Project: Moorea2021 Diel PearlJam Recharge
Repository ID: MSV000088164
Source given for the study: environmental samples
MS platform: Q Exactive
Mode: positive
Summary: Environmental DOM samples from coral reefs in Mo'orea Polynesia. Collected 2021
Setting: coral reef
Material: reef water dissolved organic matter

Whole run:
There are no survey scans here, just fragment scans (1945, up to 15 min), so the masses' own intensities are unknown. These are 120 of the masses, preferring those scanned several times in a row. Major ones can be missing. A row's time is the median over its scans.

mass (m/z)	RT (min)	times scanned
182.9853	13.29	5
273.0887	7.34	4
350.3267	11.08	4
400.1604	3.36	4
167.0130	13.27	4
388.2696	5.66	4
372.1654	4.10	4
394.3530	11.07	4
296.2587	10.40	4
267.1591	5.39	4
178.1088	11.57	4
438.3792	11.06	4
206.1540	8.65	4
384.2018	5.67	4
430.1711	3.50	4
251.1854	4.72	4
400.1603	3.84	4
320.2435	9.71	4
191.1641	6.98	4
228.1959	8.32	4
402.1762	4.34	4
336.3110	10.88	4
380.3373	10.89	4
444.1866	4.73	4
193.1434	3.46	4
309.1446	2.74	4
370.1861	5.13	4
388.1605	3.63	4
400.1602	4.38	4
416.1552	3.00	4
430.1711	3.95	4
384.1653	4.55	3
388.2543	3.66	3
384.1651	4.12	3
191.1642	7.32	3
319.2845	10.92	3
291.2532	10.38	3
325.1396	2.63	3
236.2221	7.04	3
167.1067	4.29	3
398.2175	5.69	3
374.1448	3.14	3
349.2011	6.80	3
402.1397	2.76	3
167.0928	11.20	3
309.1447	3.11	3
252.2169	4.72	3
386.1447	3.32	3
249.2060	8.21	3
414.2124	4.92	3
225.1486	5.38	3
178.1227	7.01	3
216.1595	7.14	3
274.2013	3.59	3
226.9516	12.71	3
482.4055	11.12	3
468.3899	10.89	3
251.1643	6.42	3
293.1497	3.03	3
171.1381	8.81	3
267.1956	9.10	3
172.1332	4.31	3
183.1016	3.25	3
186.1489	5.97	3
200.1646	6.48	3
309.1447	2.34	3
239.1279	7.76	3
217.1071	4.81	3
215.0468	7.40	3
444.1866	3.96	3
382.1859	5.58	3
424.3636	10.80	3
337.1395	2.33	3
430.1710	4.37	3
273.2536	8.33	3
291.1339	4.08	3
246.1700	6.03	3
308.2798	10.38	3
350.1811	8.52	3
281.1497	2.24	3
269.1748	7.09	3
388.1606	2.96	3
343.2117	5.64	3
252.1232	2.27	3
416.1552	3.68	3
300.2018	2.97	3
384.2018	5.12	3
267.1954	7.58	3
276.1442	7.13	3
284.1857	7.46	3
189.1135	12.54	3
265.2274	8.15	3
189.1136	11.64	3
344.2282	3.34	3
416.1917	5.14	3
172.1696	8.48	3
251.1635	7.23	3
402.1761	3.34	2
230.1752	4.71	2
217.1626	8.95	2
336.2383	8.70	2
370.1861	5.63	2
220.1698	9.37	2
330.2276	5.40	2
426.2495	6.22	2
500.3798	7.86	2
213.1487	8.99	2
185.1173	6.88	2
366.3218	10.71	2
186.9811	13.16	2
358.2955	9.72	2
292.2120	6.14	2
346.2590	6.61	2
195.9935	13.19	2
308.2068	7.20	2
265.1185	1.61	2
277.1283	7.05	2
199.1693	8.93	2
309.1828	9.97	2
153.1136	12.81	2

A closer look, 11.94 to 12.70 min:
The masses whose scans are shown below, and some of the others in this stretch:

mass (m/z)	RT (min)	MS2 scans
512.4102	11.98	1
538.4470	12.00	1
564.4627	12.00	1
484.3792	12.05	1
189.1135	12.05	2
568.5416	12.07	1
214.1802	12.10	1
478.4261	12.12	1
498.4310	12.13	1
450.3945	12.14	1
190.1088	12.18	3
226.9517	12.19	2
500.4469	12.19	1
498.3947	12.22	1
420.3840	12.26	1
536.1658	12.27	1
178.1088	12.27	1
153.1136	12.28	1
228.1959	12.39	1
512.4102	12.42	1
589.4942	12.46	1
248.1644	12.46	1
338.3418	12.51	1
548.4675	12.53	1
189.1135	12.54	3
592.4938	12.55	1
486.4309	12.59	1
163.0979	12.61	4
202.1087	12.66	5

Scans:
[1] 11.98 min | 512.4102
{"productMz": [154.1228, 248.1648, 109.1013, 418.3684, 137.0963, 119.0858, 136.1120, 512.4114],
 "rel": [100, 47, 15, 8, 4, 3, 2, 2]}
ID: Ion formula C33H54NO3+; adduct and structure open. (p = 0.99).
Peaks: 512.4114: precursor | 418.3684: C27H48NO2+ (loss of C6H6O) | 248.1648: C15H22NO2+ | 154.1228: C9H16NO+ | 109.1013: C8H13+

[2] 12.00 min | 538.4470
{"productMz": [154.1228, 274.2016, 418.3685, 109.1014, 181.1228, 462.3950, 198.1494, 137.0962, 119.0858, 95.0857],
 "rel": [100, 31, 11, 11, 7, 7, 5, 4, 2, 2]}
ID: Ion formula C32H60NO5+; adduct and structure open. (p = 0.99).
Peaks: 462.3950: C29H52NO3+ (loss of C3H8O2) | 418.3685: C27H48NO2+ | 274.2016: C14H28NO4+ | 198.1494: C11H20NO2+ | 181.1228: C11H17O2+ | 154.1228: C9H16NO+ | 109.1014: C8H13+

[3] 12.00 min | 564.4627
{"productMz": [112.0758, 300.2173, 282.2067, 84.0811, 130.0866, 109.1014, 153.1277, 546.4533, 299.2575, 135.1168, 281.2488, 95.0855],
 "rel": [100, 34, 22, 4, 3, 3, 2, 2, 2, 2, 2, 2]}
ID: Ion formula C34H62NO5+; adduct and structure open. (p = 0.95).
Peaks: 300.2173: C16H30NO4+ | 282.2067: C16H28NO3+ | 112.0758: C6H10NO+

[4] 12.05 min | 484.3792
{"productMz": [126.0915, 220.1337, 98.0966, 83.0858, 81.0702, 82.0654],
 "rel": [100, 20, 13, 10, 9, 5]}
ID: Best ion formula, uncertain: C31H50NO3+. (p = 0.62).
Peaks: 220.1337: C13H18NO2+ | 126.0915: C7H12NO+ | 98.0966: C6H12N+ | 83.0858: C6H11+ | 82.0654: C5H8N+ | 81.0702: C6H9+

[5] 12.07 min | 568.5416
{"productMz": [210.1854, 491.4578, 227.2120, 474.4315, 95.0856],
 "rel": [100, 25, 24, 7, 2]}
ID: Ranked ion formulas (unconfirmed): C34H70N3O3+, score 0.56. The first would be C34H69N3O3 as [M+H]+. Under C34H70N3O3+: assigned product ions: 491.4578 C31H59N2O2+, 227.2120 C13H27N2O+, 210.1854 C13H24NO+. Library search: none.

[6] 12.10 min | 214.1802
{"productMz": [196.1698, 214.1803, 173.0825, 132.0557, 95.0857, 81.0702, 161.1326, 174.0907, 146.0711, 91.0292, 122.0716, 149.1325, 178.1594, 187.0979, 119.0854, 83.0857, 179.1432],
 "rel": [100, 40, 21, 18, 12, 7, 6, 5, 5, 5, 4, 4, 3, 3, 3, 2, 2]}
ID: Ion formula C12H24NO2+; adduct and structure open. (p = 1.00).
Peaks: 214.1803: precursor | 196.1698: C12H22NO+ (loss of H2O) | 161.1326: C12H17+ (loss of 2 H2O + NH3) | 95.0857: C7H11+ | 81.0702: C6H9+

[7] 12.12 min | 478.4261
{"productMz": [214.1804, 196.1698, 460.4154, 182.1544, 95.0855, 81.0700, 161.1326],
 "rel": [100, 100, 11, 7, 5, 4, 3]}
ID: Ion formula C30H56NO3+; adduct and structure open. (p = 0.96).
Peaks: 460.4154: C30H54NO2+ (loss of H2O) | 214.1804: C12H24NO2+ | 196.1698: C12H22NO+ | 182.1544: C11H20NO+ | 95.0855: C7H11+

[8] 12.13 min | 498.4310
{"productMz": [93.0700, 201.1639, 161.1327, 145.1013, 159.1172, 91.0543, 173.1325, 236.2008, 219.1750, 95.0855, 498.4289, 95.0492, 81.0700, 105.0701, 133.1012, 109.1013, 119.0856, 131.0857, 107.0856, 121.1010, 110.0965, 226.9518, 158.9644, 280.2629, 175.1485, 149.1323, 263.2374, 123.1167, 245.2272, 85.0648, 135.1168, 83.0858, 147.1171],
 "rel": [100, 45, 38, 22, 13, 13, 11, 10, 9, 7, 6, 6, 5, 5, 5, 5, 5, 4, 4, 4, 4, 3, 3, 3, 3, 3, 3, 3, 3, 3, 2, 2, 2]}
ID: Ion formula C33H56NO2+; adduct and structure open. (p = 0.95).
Peaks: 498.4289: precursor | 236.2008: C15H26NO+ | 219.1750: C15H23O+ | 201.1639: C15H21+ | 173.1325: C13H17+ | 161.1327: C12H17+ | 159.1172: C12H15+ | 145.1013: C11H13+ | 133.1012: C10H13+ | 131.0857: C10H11+ | 119.0856: C9H11+ | 109.1013: C8H13+ | 105.0701: C8H9+ | 95.0855: C7H11+ | 95.0492: C6H7O+ | 93.0700: C7H9+ | 91.0543: C7H7+ | 81.0700: C6H9+

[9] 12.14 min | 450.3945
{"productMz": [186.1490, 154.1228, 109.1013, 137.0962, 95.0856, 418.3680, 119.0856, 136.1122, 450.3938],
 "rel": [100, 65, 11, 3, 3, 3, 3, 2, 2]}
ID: Ion formula C28H52NO3+; adduct and structure open. (p = 1.00). Class: Fatty Acyls.
Peaks: 450.3938: precursor | 186.1490: C10H20NO2+ | 154.1228: C9H16NO+ | 109.1013: C8H13+

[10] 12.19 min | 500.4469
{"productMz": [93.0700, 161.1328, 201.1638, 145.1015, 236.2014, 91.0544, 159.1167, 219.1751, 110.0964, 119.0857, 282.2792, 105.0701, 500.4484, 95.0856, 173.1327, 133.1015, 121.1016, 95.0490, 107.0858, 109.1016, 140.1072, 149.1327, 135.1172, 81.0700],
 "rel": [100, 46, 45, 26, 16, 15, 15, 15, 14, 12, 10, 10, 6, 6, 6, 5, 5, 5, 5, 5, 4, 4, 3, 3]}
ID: Ion formula C33H58NO2+; adduct and structure open. (p = 0.91).
Peaks: 500.4484: precursor | 282.2792: C18H36NO+ | 236.2014: C15H26NO+ | 219.1751: C15H23O+ | 201.1638: C15H21+ | 173.1327: C13H17+ | 161.1328: C12H17+ | 159.1167: C12H15+ | 145.1015: C11H13+ | 133.1015: C10H13+ | 121.1016: C9H13+ | 119.0857: C9H11+ | 110.0964: C7H12N+ | 109.1016: C8H13+ | 107.0858: C8H11+ | 105.0701: C8H9+ | 95.0856: C7H11+ | 95.0490: C6H7O+ | 93.0700: C7H9+ | 91.0544: C7H7+

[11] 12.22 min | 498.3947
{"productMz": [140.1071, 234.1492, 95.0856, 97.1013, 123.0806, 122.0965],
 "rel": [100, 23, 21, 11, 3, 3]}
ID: Ion formula C32H52NO3+; adduct and structure open. (p = 0.97).
Peaks: 234.1492: C14H20NO2+ | 140.1071: C8H14NO+ | 97.1013: C7H13+ | 95.0856: C7H11+

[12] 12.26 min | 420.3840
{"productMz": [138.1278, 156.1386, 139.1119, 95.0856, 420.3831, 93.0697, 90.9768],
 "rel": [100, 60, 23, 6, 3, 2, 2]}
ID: Ion formula C27H50NO2+; adduct and structure open. (p = 0.97).
Peaks: 420.3831: precursor | 156.1386: C9H18NO+ | 139.1119: C9H15O+ | 138.1278: C9H16N+ | 95.0856: C7H11+

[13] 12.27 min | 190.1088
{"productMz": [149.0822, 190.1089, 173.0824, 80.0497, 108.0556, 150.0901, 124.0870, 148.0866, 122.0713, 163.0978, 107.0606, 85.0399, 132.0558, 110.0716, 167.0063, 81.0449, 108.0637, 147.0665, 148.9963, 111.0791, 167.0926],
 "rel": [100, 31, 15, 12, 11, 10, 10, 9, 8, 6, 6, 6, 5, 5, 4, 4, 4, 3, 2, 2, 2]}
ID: Ion formula C9H12N5+; adduct and structure open. (p = 0.99).
Peaks: 190.1089: precursor | 173.0824: C9H9N4+ (loss of NH3) | 163.0978: C8H11N4+ (loss of HCN) | 149.0822: C7H9N4+ (loss of C2H3N) | 148.0866: C8H10N3+ (loss of CH2N2) | 132.0558: C7H6N3+ (loss of C2H6N2) | 124.0870: C6H10N3+ (loss of C3H2N2) | 122.0713: C6H8N3+ (loss of C3H4N2) | 110.0716: C5H8N3+ (loss of C4H4N2) | 108.0556: C5H6N3+ (loss of C4H6N2) | 107.0606: C6H7N2+ (loss of C3H5N3) | 80.0497: C5H6N+

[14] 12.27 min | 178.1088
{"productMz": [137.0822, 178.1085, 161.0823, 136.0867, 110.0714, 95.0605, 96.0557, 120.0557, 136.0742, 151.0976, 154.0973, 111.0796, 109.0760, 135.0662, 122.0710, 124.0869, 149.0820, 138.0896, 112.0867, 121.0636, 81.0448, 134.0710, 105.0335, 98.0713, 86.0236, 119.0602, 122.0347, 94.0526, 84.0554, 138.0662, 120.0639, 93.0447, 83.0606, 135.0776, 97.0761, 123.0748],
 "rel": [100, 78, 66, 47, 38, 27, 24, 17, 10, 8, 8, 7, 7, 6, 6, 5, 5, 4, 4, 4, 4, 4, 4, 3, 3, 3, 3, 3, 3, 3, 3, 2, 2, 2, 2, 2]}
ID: Ion formula C8H12N5+; adduct and structure open. (p = 1.00).
Peaks: 178.1085: precursor | 161.0823: C8H9N4+ (loss of NH3) | 151.0976: C7H11N4+ (loss of HCN) | 149.0820: C7H9N4+ (loss of CH3N) | 137.0822: C6H9N4+ (loss of C2H3N) | 136.0867: C7H10N3+ (loss of CH2N2) | 136.0742: C6H8N4+• | 135.0662: C6H7N4+ (loss of C2H5N) | 124.0869: C6H10N3+ (loss of C2H2N2) | 122.0710: C6H8N3+ (loss of C2H4N2) | 120.0557: C6H6N3+ (loss of C2H6N2) | 112.0867: C5H10N3+ (loss of C3H2N2) | 110.0714: C5H8N3+ (loss of C3H4N2) | 109.0760: C6H9N2+ (loss of C2H3N3) | 96.0557: C4H6N3+ (loss of C4H6N2) | 95.0605: C5H7N2+ (loss of C3H5N3)

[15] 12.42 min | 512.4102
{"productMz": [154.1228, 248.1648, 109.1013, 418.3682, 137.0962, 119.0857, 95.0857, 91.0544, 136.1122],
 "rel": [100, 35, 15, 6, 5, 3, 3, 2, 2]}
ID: Ion formula C33H54NO3+; adduct and structure open. (p = 0.99).
Peaks: 418.3682: C27H48NO2+ (loss of C6H6O) | 248.1648: C15H22NO2+ | 154.1228: C9H16NO+ | 137.0962: C9H13O+ | 109.1013: C8H13+

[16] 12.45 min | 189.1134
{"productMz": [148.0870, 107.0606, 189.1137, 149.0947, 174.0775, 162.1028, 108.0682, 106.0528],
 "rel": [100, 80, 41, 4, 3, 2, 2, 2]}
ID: Ion formula C10H13N4+; adduct and structure open. (p = 0.99).
Peaks: 189.1137: precursor | 148.0870: C8H10N3+ (loss of C2H3N) | 107.0606: C6H7N2+ (loss of C4H6N2)

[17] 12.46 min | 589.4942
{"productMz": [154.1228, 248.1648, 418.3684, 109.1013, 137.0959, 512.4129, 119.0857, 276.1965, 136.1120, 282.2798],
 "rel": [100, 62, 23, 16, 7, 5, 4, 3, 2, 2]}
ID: Best ion formula, uncertain: C36H65N2O4+. This ion alone may not settle the call. (p = 0.86).
Peaks: 418.3684: C27H48NO2+ | 248.1648: C15H22NO2+ | 154.1228: C9H16NO+ | 137.0959: C9H13O+ | 119.0857: C9H11+ | 109.1013: C8H13+

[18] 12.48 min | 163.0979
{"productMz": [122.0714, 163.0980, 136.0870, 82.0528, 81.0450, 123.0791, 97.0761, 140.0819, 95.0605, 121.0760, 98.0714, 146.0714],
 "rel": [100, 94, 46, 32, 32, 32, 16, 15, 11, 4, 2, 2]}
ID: Ion formula C8H11N4+; adduct and structure open. (p = 1.00).
Peaks: 163.0980: precursor | 136.0870: C7H10N3+ (loss of HCN) | 123.0791: C6H9N3+• | 122.0714: C6H8N3+ (loss of C2H3N) | 121.0760: C7H9N2+ (loss of CH2N2) | 97.0761: C5H9N2+ (loss of C3H2N2) | 95.0605: C5H7N2+ (loss of C3H4N2) | 81.0450: C4H5N2+ (loss of C4H6N2)

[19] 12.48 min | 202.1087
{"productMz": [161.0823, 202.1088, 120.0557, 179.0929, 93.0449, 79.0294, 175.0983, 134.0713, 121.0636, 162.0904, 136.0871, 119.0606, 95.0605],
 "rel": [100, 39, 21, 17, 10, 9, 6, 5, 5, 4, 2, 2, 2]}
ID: Ion formula C10H12N5+; adduct and structure open. (p = 0.99).
Peaks: 202.1088: precursor | 175.0983: C9H11N4+ (loss of HCN) | 161.0823: C8H9N4+ (loss of C2H3N) | 134.0713: C7H8N3+ (loss of C3H4N2) | 120.0557: C6H6N3+ (loss of C4H6N2) | 93.0449: C5H5N2+ | 79.0294: C4H3N2+

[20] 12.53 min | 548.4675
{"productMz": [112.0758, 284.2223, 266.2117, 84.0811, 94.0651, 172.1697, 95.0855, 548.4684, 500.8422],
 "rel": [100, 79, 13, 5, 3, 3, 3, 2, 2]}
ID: Ion formula C34H62NO4+; adduct and structure open. (p = 0.90).
Peaks: 548.4684: precursor | 284.2223: C16H30NO3+ | 266.2117: C16H28NO2+ | 112.0758: C6H10NO+ | 84.0811: C5H10N+

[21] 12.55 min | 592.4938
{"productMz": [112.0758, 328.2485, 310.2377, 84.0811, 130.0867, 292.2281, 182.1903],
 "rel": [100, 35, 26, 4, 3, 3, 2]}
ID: Best ion formula, uncertain: C36H66NO5+. (p = 0.87).
Peaks: 328.2485: C18H34NO4+ | 310.2377: C18H32NO3+ | 112.0758: C6H10NO+

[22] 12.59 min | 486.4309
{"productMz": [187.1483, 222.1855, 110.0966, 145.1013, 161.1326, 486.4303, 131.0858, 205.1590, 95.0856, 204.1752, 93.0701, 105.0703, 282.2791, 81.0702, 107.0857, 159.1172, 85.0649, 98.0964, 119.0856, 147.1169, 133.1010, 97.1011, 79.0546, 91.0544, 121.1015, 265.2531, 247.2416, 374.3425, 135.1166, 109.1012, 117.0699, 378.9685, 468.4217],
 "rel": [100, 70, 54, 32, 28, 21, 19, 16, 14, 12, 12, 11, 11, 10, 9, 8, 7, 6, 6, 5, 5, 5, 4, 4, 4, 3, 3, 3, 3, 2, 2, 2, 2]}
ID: Ion formula C32H56NO2+; adduct and structure open. (p = 0.98).
Peaks: 486.4303: precursor | 282.2791: C18H36NO+ | 222.1855: C14H24NO+ | 205.1590: C14H21O+ | 204.1752: C14H22N+ | 187.1483: C14H19+ | 161.1326: C12H17+ | 159.1172: C12H15+ | 147.1169: C11H15+ | 145.1013: C11H13+ | 133.1010: C10H13+ | 131.0858: C10H11+ | 119.0856: C9H11+ | 110.0966: C7H12N+ | 107.0857: C8H11+ | 105.0703: C8H9+ | 98.0964: C6H12N+ | 97.1011: C7H13+ | 95.0856: C7H11+ | 93.0701: C7H9+ | 85.0649: C5H9O+ | 81.0702: C6H9+

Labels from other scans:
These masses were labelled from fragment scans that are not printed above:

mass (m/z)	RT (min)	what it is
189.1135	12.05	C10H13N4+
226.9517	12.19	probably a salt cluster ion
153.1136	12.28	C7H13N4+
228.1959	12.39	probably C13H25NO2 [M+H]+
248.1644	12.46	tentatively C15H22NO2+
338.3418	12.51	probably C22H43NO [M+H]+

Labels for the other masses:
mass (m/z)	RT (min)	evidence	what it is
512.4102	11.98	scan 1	C33H54NO3+
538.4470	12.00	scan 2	C32H60NO5+
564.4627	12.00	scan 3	C34H62NO5+
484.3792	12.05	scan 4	tentatively C31H50NO3+
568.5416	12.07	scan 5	no label
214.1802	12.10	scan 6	C12H24NO2+
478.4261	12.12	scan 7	C30H56NO3+
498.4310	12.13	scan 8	C33H56NO2+
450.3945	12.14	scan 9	C28H52NO3+
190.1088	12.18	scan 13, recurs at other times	C9H12N5+ (perhaps background, or a peak's tail)
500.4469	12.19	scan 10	C33H58NO2+
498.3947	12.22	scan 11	C32H52NO3+
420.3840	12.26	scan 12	C27H50NO2+
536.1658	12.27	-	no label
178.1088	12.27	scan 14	C8H12N5+
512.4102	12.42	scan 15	C33H54NO3+
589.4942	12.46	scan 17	tentatively C36H65N2O4+
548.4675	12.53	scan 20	C34H62NO4+
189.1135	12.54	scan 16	C10H13N4+
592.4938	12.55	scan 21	tentatively C36H66NO5+
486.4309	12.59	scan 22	C32H56NO2+
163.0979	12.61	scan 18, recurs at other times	C8H11N4+ (perhaps background, or a peak's tail)
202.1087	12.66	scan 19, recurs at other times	C10H12N5+ (perhaps background, or a peak's tail)